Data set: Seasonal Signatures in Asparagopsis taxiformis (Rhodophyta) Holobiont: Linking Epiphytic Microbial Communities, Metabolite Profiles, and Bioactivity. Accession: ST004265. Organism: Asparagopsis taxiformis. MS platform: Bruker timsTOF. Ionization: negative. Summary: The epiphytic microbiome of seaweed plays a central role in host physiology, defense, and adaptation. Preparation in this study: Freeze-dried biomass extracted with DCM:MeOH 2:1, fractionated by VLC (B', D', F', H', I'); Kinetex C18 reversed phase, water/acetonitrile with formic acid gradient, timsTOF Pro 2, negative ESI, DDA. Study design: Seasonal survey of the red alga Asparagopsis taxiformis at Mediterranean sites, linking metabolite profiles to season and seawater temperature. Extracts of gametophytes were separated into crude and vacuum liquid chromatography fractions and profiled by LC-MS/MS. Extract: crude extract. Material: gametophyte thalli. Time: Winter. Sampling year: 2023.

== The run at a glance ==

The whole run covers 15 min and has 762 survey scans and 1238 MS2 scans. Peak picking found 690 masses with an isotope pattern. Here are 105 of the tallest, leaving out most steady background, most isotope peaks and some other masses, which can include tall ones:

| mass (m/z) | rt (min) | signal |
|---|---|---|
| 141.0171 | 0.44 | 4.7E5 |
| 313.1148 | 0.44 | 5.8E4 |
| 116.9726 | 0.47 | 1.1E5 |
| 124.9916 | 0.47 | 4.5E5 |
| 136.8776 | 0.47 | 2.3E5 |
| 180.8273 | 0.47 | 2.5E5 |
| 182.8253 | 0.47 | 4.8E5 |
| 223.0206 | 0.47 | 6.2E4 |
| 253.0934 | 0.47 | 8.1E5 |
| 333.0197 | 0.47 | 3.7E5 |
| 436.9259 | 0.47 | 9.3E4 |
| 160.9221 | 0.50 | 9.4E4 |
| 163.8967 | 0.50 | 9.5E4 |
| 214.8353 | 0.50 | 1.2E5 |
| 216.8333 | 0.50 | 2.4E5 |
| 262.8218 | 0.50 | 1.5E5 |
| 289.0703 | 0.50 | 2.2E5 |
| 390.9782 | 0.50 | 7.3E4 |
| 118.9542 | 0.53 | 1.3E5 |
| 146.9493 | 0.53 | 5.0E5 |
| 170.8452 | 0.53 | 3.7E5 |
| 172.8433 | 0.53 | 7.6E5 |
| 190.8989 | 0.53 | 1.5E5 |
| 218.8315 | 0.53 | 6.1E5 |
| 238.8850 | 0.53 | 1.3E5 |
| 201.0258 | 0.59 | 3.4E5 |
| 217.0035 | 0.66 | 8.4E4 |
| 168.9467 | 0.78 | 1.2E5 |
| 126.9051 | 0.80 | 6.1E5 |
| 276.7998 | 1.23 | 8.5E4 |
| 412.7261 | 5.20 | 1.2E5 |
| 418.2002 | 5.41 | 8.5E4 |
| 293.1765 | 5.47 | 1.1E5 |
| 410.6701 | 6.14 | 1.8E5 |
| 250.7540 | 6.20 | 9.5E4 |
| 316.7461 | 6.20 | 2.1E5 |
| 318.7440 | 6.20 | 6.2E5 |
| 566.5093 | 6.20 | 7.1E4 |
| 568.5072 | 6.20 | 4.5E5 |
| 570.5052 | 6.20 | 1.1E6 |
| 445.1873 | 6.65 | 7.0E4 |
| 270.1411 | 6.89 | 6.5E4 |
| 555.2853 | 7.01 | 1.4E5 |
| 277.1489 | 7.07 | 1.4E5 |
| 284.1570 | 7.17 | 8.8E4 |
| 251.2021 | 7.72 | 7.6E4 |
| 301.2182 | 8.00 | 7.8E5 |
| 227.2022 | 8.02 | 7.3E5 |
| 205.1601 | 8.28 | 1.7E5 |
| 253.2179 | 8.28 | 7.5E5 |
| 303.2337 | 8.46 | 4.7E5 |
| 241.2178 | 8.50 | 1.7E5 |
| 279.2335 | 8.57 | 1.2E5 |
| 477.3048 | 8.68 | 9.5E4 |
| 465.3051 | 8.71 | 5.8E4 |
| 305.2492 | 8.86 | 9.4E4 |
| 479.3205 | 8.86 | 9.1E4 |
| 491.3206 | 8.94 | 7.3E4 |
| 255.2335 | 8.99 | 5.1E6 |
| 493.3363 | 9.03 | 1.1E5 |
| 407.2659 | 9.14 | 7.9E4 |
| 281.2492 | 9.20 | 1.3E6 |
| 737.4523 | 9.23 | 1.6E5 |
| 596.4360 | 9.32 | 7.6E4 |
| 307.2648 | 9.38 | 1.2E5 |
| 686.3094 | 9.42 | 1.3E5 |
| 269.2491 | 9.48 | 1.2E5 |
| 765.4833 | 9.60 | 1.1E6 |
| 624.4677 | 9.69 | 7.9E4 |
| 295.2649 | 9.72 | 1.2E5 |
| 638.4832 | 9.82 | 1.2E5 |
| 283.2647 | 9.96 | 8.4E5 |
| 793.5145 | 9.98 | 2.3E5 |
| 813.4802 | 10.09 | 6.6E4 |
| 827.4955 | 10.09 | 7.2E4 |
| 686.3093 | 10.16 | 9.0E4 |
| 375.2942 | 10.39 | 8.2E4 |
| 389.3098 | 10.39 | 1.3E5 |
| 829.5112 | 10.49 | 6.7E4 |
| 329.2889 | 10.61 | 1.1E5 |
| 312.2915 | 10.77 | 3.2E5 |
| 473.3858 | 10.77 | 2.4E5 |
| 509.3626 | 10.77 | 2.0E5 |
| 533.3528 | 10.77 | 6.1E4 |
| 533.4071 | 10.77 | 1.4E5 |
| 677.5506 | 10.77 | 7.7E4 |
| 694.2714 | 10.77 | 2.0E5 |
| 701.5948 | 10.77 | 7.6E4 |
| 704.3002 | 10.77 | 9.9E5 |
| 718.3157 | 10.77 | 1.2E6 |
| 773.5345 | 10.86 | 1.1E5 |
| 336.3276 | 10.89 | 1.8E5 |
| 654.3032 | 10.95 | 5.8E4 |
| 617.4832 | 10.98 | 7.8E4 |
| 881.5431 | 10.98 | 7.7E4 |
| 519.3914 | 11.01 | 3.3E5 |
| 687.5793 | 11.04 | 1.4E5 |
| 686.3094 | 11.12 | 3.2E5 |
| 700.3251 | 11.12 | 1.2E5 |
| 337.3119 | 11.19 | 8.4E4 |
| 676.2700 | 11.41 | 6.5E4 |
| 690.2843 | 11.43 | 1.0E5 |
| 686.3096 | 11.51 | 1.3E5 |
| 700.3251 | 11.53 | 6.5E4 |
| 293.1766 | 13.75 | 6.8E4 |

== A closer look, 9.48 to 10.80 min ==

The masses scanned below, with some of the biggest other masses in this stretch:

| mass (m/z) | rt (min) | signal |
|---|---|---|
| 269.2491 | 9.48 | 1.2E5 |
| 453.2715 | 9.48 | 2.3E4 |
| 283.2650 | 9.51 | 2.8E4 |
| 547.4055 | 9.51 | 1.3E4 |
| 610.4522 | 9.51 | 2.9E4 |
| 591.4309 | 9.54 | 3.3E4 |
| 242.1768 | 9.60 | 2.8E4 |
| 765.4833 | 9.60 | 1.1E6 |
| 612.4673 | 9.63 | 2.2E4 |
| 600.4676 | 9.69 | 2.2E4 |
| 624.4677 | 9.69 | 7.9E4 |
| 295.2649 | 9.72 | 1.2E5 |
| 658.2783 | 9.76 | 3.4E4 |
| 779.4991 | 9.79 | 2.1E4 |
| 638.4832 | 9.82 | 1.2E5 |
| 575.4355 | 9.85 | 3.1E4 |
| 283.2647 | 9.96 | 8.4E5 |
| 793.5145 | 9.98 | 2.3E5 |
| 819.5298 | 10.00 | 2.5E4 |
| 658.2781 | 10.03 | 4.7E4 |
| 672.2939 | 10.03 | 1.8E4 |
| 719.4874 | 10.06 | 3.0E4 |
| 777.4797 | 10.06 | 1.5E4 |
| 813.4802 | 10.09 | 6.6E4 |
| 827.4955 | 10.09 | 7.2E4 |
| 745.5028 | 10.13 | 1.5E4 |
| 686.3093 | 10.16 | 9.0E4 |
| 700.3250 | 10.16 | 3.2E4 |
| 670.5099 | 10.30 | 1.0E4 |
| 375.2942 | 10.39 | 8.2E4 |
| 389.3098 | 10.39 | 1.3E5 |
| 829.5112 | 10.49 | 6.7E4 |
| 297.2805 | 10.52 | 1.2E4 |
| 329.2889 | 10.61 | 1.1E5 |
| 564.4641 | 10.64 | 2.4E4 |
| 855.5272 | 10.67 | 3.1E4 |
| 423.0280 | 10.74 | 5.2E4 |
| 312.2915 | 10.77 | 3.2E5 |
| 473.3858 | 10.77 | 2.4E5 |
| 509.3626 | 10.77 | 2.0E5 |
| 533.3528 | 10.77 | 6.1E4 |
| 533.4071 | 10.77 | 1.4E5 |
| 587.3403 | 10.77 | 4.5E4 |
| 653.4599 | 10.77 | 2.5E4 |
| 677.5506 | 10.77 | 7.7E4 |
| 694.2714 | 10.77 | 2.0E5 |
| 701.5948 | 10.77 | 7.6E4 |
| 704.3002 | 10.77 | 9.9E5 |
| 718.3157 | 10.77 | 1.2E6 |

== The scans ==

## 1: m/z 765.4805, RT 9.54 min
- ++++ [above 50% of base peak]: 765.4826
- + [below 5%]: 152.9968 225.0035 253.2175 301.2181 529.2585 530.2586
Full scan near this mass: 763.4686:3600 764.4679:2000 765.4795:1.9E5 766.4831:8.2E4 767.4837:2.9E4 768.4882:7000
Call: Composition C39H73O12S-; not identified further. This scan alone may not settle the call.

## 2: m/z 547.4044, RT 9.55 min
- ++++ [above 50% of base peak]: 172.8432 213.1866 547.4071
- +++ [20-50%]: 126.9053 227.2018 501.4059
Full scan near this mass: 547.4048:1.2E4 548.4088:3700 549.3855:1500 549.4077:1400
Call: Best ion formula, uncertain: C30H59O6S-.
Candidates for C30H60O6S [M-H]-, with the chance of each: CCCCCCCCCCCCC(=O)OC(CO)COS(C)(=O)(CCCCCCCCCCC)C(C)=O (10%); something else (90%)
Peaks: 213.1866 = C13H25O2-; 227.2018 = C14H27O2-; 547.4071 = C30H59O6S- precursor

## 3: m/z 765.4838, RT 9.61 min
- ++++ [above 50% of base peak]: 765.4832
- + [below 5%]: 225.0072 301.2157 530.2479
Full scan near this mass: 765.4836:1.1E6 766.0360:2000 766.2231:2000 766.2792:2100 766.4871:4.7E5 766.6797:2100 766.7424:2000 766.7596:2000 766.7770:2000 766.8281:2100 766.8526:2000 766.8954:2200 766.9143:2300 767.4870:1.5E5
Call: Best ion formula, uncertain: C39H73O12S-. This scan alone may not settle the call.

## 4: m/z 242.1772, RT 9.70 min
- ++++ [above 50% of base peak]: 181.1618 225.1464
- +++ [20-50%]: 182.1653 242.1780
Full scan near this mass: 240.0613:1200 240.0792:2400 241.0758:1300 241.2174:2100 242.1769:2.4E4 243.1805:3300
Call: Composition C13H24NO3-; not identified further. This scan alone may not settle the call. Much of the strong signal is not assigned to this ion.

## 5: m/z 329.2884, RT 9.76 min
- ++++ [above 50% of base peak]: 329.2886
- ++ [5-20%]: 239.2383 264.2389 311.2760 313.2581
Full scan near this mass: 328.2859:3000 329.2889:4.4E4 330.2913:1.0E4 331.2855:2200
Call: Best ion formula, uncertain: C19H38NO3-. What was isolated is the M+1 isotope of that ion.

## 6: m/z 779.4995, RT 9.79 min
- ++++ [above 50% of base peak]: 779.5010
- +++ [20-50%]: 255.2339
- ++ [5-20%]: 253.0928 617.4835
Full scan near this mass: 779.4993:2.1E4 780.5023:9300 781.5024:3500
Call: C40H75O12S-; most likely C40H76O12S as [M-H]-. No structure assigned.
Candidates for C40H76O12S [M-H]-, with the chance of each: CCCCCCCCCCCCCCCC(=O)OC(COC1OC(CS(=O)(=O)O)C(O)C(O)C1O)OC(=O)CCCCCCCCCCCCCCC (37%); something else (63%)
Peaks: 253.0928 = C9H17O8-; 255.2339 = C16H31O2-; 617.4835 = C35H69O6S-; 779.5010 = C40H75O12S- precursor

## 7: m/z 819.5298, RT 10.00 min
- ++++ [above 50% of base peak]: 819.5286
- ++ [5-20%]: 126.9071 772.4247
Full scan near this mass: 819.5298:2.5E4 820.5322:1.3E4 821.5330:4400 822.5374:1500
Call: Best ion formula, uncertain: C43H79O12S-. This scan alone may not settle the call.

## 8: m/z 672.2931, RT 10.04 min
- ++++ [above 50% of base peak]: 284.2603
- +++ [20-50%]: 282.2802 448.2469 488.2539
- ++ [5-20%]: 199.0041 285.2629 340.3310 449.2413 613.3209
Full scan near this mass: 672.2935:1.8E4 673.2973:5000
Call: No annotation.

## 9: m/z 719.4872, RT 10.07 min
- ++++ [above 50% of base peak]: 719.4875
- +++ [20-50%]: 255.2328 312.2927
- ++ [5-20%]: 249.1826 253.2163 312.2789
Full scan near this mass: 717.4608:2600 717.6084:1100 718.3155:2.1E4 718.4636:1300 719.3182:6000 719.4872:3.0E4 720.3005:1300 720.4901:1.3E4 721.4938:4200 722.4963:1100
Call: Composition C38H72O10P-; not identified further. This scan alone may not settle the call.

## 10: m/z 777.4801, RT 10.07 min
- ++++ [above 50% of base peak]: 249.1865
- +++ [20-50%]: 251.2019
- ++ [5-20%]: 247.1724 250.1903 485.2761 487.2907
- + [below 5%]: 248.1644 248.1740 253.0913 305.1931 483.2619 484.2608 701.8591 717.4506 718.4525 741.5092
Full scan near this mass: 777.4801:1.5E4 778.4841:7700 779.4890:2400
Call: Best ion formula, uncertain: C43H69O12-.
Peaks: 249.1865 = C16H25O2-; 251.2019 = C16H27O2-; 483.2619 = C25H39O9-; 485.2761 = C25H41O9-; 487.2907 = C25H43O9-

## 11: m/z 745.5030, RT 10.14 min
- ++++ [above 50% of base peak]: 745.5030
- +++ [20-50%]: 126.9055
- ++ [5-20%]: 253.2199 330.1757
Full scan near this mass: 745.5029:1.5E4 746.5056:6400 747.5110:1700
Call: Best ion formula, uncertain: C40H74O10P-.

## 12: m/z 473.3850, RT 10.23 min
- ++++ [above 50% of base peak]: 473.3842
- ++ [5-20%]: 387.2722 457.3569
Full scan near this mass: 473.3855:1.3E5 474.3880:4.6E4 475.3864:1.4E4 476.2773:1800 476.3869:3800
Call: Best ion formula, uncertain: C27H53O6-. Another ion of the same compound would help confirm this.

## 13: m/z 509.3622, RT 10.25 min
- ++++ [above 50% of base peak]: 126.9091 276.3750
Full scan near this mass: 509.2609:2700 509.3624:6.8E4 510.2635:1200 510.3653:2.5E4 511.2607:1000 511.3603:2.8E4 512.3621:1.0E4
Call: Best ion formula, uncertain: C27H54ClO6-. Another ion of the same compound would help confirm this. Much of the strong signal is not assigned to this ion.

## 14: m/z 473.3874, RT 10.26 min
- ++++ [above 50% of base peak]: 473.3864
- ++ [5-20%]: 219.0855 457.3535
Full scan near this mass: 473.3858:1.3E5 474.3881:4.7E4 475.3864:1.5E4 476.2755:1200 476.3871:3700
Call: Best ion formula, uncertain: C27H53O6-. This scan alone may not settle the call.
Peaks: 457.3535 = C26H49O6- (CH4 lost); 473.3864 = C27H53O6- precursor

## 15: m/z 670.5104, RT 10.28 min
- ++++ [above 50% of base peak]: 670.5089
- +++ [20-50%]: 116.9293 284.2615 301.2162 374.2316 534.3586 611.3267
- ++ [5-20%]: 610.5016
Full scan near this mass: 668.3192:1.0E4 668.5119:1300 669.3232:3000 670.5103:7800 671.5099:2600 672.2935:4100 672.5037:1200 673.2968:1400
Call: Best ion formula, uncertain: C38H72NO6S-. This scan alone may not settle the call.

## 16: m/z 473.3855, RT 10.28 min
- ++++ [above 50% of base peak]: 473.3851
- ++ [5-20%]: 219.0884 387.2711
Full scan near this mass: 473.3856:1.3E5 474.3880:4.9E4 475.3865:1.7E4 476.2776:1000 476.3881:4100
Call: Best ion formula, uncertain: C27H53O6-. This scan alone may not settle the call.
Peaks: 219.0884 = C9H15O6-; 473.3851 = C27H53O6- precursor

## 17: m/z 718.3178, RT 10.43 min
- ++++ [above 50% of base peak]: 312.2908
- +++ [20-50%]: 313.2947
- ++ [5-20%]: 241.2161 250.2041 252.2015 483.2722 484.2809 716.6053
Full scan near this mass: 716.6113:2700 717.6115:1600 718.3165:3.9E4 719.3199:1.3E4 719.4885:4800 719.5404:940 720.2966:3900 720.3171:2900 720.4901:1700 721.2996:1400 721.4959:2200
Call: Best formula C38H44F3N7O2S as [M-H]-; not identified further.
Peaks: 252.2015 = C10H24F2N5-

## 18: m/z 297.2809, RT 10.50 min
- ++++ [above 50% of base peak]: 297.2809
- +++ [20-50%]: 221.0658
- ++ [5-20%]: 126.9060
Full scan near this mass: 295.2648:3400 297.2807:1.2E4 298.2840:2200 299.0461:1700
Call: Composition C19H37O2-; not identified further. This scan alone may not settle the call.

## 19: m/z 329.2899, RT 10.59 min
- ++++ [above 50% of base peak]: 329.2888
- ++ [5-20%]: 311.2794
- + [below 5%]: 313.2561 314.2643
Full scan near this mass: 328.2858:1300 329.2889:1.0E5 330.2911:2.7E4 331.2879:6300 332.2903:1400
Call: Best ion formula, uncertain: C19H38NO3-. What was isolated is the M+1 isotope of that ion.

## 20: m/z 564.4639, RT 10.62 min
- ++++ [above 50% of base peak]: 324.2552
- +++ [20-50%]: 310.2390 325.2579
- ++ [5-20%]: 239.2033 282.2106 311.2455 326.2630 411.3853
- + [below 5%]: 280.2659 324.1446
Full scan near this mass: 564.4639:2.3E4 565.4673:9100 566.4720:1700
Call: C34H62NO5-; most likely C34H63NO5 as [M-H]-. No structure assigned.
Candidates for C34H63NO5 [M-H]-, with the chance of each: CC(C)CCCCCCCC=CCCC(=O)OC(CCCCCCCCCCCC(C)C)CC(=O)NCC(=O)O (30%); CCCCCC=CCCCCCCCC(=O)OC(CCCCCCCC)CCCCCCCC(=O)NCC(=O)O (27%); something else (43%)
Peaks: 280.2659 = C18H34NO-; 310.2390 = C18H32NO3-; 324.2552 = C19H34NO3-; 411.3853 = C26H51O3-

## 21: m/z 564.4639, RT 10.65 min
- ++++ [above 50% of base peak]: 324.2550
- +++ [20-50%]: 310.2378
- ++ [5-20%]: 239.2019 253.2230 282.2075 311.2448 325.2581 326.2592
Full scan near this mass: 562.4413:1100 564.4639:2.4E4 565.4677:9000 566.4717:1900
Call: Best ion formula, uncertain: C34H62NO5-.
Peaks: 239.2019 = C15H27O2-; 282.2075 = C16H28NO3-; 310.2378 = C18H32NO3-; 324.2550 = C19H34NO3-

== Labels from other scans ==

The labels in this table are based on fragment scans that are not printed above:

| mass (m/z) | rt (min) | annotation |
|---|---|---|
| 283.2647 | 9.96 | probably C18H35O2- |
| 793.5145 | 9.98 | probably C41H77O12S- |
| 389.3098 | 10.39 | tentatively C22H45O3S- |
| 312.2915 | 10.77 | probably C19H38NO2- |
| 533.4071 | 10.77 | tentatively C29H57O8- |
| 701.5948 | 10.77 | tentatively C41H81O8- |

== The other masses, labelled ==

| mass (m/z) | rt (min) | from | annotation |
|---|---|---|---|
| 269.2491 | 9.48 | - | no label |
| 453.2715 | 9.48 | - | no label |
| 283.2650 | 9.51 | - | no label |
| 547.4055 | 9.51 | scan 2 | tentatively C30H59O6S- |
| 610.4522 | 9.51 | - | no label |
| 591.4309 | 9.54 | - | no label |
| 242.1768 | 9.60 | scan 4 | probably C13H24NO3- (the spectrum may be mixed) |
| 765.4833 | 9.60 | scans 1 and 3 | probably C39H73O12S- |
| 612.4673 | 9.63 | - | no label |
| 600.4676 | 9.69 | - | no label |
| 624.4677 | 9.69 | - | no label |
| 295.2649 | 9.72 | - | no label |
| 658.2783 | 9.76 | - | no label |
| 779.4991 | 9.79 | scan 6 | probably C40H76O12S [M-H]- |
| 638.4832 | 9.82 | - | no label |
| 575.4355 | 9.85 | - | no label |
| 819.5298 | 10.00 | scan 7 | tentatively C43H79O12S- |
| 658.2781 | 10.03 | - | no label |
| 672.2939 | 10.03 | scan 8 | no label |
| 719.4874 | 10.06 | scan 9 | probably C38H72O10P- |
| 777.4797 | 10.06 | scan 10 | tentatively C43H69O12- |
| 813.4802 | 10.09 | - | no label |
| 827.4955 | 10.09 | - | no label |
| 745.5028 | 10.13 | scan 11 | tentatively C40H74O10P- |
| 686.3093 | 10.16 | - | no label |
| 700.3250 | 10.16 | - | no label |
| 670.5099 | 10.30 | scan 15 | tentatively C38H72NO6S- |
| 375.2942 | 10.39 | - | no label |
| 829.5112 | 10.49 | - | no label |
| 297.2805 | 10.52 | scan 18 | probably C19H37O2- |
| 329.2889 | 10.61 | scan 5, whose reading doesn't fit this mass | no label |
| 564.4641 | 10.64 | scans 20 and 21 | probably C34H63NO5 [M-H]- |
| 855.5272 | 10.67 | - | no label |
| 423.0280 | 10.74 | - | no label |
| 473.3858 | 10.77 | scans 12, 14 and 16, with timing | probably [M-H]- of the molecule that gives 533.4071 (tentatively C27H54O6) |
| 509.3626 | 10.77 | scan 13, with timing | probably [M+Cl]- of the molecule that gives 533.4071 (tentatively C27H54O6) |
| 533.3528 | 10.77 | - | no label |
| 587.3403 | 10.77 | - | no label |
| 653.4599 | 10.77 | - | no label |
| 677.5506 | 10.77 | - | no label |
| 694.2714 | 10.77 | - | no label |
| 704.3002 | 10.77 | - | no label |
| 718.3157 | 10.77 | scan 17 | probably C38H44F3N7O2S [M-H]- |

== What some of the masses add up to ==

- At 10.77 min, 3 masses probably come from one molecule, C27H54O6: 533.4071 [M+CH3COO]-, 473.3858 [M-H]- and 509.3626 [M+Cl]-.